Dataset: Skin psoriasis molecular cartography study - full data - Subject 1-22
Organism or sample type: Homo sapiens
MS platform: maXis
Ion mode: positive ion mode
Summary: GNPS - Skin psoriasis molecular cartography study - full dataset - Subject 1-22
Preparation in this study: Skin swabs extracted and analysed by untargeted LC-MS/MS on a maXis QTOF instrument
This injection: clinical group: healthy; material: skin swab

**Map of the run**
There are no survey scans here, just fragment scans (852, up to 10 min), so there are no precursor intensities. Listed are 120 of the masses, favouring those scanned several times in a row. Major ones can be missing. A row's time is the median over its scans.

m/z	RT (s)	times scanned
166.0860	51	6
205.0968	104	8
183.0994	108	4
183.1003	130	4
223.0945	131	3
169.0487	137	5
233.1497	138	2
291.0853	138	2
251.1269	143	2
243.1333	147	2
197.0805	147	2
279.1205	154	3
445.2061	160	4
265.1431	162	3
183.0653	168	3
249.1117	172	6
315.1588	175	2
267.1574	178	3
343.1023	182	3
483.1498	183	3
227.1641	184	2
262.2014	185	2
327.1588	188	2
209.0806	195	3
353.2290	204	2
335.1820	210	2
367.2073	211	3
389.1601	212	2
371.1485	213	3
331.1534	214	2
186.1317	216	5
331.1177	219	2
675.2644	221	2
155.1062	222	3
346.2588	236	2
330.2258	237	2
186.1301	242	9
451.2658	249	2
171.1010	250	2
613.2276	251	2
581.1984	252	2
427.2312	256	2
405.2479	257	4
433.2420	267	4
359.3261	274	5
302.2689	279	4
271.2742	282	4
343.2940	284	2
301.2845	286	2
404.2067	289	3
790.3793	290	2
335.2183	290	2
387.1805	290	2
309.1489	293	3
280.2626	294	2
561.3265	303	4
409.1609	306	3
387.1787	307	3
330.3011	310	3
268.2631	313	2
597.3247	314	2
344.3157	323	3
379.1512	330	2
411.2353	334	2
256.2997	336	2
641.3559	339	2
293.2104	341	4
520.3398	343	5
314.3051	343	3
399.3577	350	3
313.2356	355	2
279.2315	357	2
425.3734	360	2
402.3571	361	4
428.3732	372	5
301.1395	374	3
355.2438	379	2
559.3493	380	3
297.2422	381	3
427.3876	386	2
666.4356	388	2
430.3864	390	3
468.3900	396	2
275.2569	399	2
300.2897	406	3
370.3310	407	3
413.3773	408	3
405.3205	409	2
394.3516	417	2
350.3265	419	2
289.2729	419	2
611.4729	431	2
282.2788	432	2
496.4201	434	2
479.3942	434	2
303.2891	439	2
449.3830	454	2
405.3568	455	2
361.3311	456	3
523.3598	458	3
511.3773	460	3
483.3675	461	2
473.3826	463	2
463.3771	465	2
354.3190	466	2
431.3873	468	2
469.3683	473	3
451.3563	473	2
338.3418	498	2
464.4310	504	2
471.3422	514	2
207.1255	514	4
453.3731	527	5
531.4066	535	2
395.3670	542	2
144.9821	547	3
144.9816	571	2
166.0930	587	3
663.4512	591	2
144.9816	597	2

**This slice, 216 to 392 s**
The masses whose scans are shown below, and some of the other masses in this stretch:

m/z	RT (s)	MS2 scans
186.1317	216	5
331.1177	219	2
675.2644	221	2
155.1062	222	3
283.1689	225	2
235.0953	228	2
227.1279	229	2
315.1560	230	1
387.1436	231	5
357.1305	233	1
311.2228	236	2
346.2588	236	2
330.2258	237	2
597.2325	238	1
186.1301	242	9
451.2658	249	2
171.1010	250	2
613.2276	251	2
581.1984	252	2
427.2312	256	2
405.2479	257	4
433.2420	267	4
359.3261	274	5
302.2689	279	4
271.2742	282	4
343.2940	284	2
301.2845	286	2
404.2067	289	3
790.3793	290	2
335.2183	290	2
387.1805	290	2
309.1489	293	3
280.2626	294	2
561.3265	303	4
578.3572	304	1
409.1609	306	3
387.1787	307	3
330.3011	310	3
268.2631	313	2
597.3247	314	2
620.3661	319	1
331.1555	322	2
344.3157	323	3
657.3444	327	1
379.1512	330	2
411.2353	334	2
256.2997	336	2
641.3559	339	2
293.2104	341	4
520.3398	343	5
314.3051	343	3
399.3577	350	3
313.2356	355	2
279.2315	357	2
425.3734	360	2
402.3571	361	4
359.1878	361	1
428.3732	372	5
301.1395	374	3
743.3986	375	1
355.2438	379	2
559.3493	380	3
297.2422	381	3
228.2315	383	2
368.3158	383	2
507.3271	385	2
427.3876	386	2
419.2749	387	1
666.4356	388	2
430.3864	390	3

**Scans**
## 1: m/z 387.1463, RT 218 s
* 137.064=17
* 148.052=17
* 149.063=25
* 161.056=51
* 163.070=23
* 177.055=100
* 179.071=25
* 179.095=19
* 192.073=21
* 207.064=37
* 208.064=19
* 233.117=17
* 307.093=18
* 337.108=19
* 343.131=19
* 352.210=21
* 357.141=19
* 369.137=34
Tentative composition C21H23O7+. A better scan would help confirm this. Much of the strong signal is not assigned to this ion.

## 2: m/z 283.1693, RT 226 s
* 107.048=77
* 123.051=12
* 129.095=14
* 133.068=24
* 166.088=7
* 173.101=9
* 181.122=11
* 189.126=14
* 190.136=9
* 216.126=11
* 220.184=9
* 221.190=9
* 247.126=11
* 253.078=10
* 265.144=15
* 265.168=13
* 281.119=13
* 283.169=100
Tentative composition C19H23O2+.

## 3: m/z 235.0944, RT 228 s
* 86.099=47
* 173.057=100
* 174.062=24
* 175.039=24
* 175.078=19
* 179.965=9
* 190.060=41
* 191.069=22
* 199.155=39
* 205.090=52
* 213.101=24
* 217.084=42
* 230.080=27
Ion formula C13H15O4+; adduct and structure open. A better scan would help confirm this.

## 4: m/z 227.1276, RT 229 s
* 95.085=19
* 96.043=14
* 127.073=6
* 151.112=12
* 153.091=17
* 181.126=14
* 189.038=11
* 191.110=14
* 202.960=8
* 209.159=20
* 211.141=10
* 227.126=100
Tentative composition C12H19O4+. Possibly formed in the source.

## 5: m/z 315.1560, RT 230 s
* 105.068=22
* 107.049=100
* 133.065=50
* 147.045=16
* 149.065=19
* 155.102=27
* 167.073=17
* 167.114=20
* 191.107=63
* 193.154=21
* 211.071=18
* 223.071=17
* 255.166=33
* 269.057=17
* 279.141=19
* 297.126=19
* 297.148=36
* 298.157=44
Ion C19H23O4+, likely [M+H]+ of C19H22O4; structure open. A better scan would help confirm this.
Annotated peaks: m/z 107.049 C7H7O+ | m/z 133.065 C9H9O+ | m/z 147.045 C9H7O2+ | m/z 191.107 C12H15O2+ | m/z 297.148 C19H21O3+ (H2O lost) | m/z 298.157 C19H22O3+•

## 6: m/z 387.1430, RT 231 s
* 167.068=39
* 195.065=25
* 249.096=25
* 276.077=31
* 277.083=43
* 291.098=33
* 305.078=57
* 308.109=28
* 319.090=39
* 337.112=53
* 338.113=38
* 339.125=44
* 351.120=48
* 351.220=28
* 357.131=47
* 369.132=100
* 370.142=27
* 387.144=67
Ion C21H23O7+, likely [M+H]+ of C21H22O7; structure open.
Structure candidates for C21H22O7 [M+H]+, most likely first: COc1cc(C2Oc3c(OC)cc(C=CC=O)cc3C2CO)cc(OC)c1O: 0.35 | something else: 0.65
Annotated peaks: m/z 195.065 C10H11O4+ | m/z 249.096 C10H17O7+ | m/z 276.077 C18H12O3+• | m/z 277.083 C18H13O3+ | m/z 305.078 C19H13O4+ | m/z 338.113 C20H18O5+• | m/z 339.125 C20H19O5+ (CH4O2 lost) | m/z 351.120 C21H19O5+ (2 H2O lost) | m/z 357.131 C20H21O6+ (CH2O lost) | m/z 369.132 C21H21O6+ (H2O lost) | m/z 370.142 C21H22O6+• | m/z 387.144 C21H23O7+ precursor

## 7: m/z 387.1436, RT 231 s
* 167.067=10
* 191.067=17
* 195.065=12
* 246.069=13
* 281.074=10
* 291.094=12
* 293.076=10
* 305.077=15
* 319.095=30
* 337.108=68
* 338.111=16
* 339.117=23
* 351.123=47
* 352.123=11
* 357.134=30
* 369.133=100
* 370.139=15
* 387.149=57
Precursor loses H2O to 369.133, CH2O to 357.134, 2 H2O to 351.123. No formula scored well. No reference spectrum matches.

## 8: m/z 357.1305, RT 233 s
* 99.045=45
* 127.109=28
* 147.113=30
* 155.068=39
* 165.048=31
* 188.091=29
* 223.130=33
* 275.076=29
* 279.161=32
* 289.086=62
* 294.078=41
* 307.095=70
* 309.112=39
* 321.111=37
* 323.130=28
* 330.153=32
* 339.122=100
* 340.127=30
Precursor loses H2O to 339.122, 2 H2O to 321.111. Small ions: 99.045 C5H7O2+. No formula scored well. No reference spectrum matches.

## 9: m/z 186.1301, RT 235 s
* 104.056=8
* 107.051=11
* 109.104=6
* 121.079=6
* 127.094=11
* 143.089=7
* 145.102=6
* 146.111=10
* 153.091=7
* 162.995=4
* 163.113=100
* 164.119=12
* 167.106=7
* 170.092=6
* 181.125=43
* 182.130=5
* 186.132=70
Small ions: 145.102 C11H13+. No formula scored well. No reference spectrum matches.

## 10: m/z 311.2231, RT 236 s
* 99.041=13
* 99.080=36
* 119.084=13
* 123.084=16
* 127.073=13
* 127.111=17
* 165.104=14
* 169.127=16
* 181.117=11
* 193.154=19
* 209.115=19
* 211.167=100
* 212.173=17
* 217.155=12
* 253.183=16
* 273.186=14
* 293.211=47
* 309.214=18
Ion formula C18H31O4+; adduct and structure open. A better scan would help confirm this. Much of the strong signal is not assigned to this ion.

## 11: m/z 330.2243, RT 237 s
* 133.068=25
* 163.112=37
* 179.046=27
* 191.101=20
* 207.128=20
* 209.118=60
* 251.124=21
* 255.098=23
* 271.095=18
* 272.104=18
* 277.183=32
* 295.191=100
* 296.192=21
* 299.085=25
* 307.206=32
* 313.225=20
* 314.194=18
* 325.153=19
Ion formula C17H32NO5+; adduct and structure open. A better scan would help confirm this. Much of the strong signal is not assigned to this ion.

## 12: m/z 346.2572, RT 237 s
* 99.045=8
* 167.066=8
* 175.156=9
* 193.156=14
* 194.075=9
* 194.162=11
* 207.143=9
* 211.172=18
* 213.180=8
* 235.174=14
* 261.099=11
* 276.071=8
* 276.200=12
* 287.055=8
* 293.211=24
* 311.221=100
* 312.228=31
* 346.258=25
Tentative composition C18H36NO5+. A better scan would help confirm this.
Annotated peaks: m/z 293.211 C18H29O3+ (2 H2O + NH3 lost) | m/z 311.221 C18H31O4+ (H2O + NH3 lost) | m/z 346.258 C18H36NO5+ precursor

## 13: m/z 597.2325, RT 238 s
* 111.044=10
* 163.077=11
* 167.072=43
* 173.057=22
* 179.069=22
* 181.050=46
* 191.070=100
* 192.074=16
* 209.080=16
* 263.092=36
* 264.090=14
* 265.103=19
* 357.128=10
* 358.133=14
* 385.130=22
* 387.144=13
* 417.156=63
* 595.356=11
Ion formula C32H37O11+; adduct and structure open.
Annotated peaks: m/z 111.044 C6H7O2+ | m/z 179.069 C10H11O3+ | m/z 181.050 C9H9O4+ | m/z 191.070 C11H11O3+ | m/z 209.080 C11H13O4+ | m/z 263.092 C14H15O5+ | m/z 385.130 C21H21O7+ | m/z 387.144 C21H23O7+ | m/z 417.156 C22H25O8+

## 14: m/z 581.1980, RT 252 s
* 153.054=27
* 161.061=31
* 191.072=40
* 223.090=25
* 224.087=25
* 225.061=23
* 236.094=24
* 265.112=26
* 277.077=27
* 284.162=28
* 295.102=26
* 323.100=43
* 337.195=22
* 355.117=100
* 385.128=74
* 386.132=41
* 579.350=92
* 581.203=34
Tentative composition C29H34NaO11+. A better scan would help confirm this.
Annotated peaks: m/z 153.054 C8H9O3+ | m/z 225.061 C7H13O8+ | m/z 277.077 C7H17O11+ | m/z 284.162 C15H24O5+• | m/z 295.102 C11H19O9+ | m/z 386.132 C19H23NaO7+• | m/z 581.203 C29H34NaO11+ precursor

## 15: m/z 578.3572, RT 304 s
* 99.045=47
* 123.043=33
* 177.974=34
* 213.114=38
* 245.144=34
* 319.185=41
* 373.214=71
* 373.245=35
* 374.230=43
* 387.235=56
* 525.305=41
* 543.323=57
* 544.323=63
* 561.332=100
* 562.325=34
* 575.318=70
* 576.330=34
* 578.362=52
Precursor loses NH3 to 561.332, H2O + NH3 to 543.323. Small ions: 99.045 C5H7O2+. No formula scored well. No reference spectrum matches.

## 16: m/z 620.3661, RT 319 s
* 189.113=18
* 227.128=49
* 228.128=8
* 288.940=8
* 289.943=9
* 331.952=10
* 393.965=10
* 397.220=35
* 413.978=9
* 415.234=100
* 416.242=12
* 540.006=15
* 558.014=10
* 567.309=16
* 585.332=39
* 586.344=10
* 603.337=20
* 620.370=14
Tentative composition C30H54NO12+.
Annotated peaks: m/z 189.113 C9H17O4+ | m/z 227.128 C12H19O4+ | m/z 397.220 C21H33O7+ | m/z 415.234 C21H35O8+ | m/z 416.242 C21H36O8+• | m/z 603.337 C30H51O12+ (NH3 lost) | m/z 620.370 C30H54NO12+ precursor

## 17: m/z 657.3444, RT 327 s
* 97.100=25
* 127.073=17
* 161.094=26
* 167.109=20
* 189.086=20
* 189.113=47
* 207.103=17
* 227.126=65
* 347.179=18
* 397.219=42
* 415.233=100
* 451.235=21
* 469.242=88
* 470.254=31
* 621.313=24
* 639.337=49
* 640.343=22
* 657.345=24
Level 4: C39H46F2N4OS | [M+H]+.
Annotated peaks: m/z 161.094 C9H11N3+• | m/z 167.109 C5H13F2N4+ | m/z 189.086 C8H14FN2S+ | m/z 397.219 C23H27F2N4+ | m/z 470.254 C31H36NOS+ | m/z 621.313 C39H44FN3OS+• | m/z 639.337 C39H45F2N4S+ (H2O lost) | m/z 657.345 C39H47F2N4OS+ precursor

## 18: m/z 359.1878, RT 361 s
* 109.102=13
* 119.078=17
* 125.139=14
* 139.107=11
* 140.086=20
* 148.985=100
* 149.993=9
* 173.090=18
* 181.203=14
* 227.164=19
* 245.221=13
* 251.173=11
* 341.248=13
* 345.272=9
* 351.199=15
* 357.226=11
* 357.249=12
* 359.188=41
Tentative composition C16H32NaO5S+. A better scan would help confirm this.

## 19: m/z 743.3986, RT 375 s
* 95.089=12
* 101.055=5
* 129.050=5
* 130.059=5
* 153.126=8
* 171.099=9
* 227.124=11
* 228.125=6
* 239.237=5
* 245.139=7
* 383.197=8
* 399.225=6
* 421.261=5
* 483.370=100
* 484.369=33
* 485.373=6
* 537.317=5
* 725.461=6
Likely the lipid PI 25:1;O2 (C34H63O15P, [M+H]+).
Annotated peaks: m/z 239.237 C16H31O+ | m/z 245.139 C12H21O5+ | m/z 383.197 C20H32O5P+ | m/z 483.370 C28H51O6+ | m/z 537.317 C26H50O9P+

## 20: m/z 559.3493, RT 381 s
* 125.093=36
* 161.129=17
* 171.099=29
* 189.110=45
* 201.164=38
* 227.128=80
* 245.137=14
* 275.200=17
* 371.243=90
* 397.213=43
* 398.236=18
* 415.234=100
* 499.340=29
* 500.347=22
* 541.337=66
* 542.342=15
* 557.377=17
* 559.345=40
Tentative composition C29H51O10+.
Annotated peaks: m/z 201.164 C15H21+ | m/z 227.128 C12H19O4+ | m/z 245.137 C12H21O5+ | m/z 275.200 C18H27O2+ | m/z 371.243 C20H35O6+ | m/z 415.234 C21H35O8+ | m/z 541.337 C29H49O9+ (H2O lost) | m/z 559.345 C29H51O10+ precursor

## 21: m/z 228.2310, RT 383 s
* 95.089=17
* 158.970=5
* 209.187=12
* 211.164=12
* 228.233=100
Tentative composition C14H30NO+.

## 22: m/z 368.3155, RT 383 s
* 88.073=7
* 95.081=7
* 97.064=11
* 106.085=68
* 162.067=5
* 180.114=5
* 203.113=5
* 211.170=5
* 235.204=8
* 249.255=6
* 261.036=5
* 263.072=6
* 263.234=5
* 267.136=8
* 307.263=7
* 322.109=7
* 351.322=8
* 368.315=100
Tentatively the lipid FA 18:2 amide of diethanolamine (C22H41NO3, [M+H]+).
Annotated peaks: m/z 97.064 C6H9O+ | m/z 106.085 C4H12NO2+ | m/z 211.170 C13H23O2+ | m/z 307.263 C20H35O2+ (C2H7NO lost) | m/z 368.315 C22H42NO3+ precursor

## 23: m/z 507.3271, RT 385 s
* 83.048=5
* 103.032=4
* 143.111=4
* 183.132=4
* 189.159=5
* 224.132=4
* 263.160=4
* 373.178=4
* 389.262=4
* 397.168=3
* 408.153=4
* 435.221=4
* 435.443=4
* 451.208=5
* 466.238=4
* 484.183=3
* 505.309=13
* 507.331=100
Tentative composition C27H48NaO7+. Another ion of the same compound would help confirm this.

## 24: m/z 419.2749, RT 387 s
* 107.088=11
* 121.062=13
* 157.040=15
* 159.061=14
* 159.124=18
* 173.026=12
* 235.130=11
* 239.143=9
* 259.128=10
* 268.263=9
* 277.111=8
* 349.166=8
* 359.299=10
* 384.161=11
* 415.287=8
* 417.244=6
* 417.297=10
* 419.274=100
Tentative composition C23H40NaO5+. Another ion of the same compound would help confirm this.

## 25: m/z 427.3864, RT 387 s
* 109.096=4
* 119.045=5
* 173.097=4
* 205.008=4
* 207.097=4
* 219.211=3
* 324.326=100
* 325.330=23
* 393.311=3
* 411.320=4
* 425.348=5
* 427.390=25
[M+H]+ of C25H50N2O3; a weak lead is carboxymethyl-dimethyl-[3-(octadecanoylamino)propyl]azanium, CCCCCCCCCCCCCCCCCC(=O)NCCC[N+](C)(C)CC(=O)[O-] or something close to it. A better scan would help confirm this.
Annotated peaks: m/z 119.045 C3H7N2O3+ | m/z 173.097 C12H13O+ | m/z 324.326 C21H42NO+ | m/z 427.390 C25H51N2O3+ precursor

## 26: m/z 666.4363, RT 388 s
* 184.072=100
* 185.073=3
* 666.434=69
Likely the lipid PC 25:1;O2 (C33H64NO10P, [M+H]+).
Annotated peaks: m/z 184.072 C5H15NO4P+ | m/z 666.434 C33H65NO10P+ precursor

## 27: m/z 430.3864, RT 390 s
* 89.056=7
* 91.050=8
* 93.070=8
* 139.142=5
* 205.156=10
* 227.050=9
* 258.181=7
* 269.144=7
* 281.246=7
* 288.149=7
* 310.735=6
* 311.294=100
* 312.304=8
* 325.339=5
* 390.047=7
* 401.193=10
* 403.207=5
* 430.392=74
Tentative composition C25H52NO4+. A better scan would help confirm this.
Annotated peaks: m/z 93.070 C7H9+ | m/z 311.294 C20H39O2+ | m/z 430.392 C25H52NO4+ precursor

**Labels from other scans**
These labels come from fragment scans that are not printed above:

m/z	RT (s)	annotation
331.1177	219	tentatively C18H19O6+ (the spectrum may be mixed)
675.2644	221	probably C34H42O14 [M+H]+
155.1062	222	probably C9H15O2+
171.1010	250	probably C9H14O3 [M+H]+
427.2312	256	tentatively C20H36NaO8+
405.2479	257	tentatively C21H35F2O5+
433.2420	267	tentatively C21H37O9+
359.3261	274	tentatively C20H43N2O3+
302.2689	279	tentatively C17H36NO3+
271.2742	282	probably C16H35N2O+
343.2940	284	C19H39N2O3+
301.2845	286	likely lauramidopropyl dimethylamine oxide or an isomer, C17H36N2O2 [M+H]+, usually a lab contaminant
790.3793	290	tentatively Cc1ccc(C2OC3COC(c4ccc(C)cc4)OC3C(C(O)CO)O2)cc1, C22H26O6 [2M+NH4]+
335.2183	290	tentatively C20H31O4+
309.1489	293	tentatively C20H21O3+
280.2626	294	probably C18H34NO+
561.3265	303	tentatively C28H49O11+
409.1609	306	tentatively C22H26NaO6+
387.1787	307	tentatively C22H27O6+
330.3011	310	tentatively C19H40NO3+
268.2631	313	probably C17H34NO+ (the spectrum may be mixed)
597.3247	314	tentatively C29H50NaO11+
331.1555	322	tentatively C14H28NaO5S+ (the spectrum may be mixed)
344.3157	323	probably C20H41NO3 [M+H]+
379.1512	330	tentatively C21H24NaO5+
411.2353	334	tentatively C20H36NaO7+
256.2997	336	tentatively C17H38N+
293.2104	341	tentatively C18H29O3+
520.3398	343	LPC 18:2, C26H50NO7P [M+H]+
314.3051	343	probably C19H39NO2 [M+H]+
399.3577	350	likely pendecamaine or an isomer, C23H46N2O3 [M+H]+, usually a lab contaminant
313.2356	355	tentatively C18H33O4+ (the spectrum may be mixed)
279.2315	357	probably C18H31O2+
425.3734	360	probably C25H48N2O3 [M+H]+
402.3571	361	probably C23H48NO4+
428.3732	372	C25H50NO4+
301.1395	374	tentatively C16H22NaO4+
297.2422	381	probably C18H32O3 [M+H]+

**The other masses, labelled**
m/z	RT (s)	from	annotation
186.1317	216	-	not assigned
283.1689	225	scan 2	tentatively C19H23O2+
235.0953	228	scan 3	probably C13H15O4+
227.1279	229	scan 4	tentatively C12H19O4+
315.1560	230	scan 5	probably C19H22O4 [M+H]+
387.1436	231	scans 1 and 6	probably C21H22O7 [M+H]+
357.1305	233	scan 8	not assigned
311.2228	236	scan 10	probably C18H31O4+ (the spectrum may be mixed)
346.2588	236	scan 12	tentatively C18H36NO5+
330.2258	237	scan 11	probably C17H32NO5+ (the spectrum may be mixed)
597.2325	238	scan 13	C32H37O11+
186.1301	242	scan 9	not assigned
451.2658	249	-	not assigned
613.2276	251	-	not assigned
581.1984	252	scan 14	tentatively C29H34NaO11+
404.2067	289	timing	probably [M+NH4]+ of the molecule that gives 790.3793 (C22H26O6)
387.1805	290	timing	probably [M+H]+ of the molecule that gives 790.3793 (C22H26O6)
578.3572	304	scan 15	not assigned
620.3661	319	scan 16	tentatively C30H54NO12+
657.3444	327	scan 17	probably C39H46F2N4OS [M+H]+
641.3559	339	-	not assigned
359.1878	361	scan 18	tentatively C16H32NaO5S+
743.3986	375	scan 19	likely PI 25:1;O2, C34H63O15P [M+H]+
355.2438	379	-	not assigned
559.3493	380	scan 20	tentatively C29H51O10+
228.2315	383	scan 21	tentatively C14H30NO+
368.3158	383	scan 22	tentatively FA 18:2 amide of diethanolamine, C22H41NO3 [M+H]+, usually a lab contaminant
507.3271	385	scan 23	tentatively C27H48NaO7+
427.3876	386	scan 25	tentatively carboxymethyl-dimethyl-[3-(octadecanoylamino)propyl]azanium or an isomer, C25H50N2O3 [M+H]+, usually a lab contaminant
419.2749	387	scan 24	tentatively C23H40NaO5+
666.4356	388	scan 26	likely PC 25:1;O2, C33H64NO10P [M+H]+
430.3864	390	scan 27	tentatively C25H52NO4+

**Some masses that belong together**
- At 290 s, 3 masses probably come from one molecule, tentatively Cc1ccc(C2OC3COC(c4ccc(C)cc4)OC3C(C(O)CO)O2)cc1 (C22H26O6): 790.3793 [2M+NH4]+, 387.1805 [M+H]+ and 404.2067 [M+NH4]+.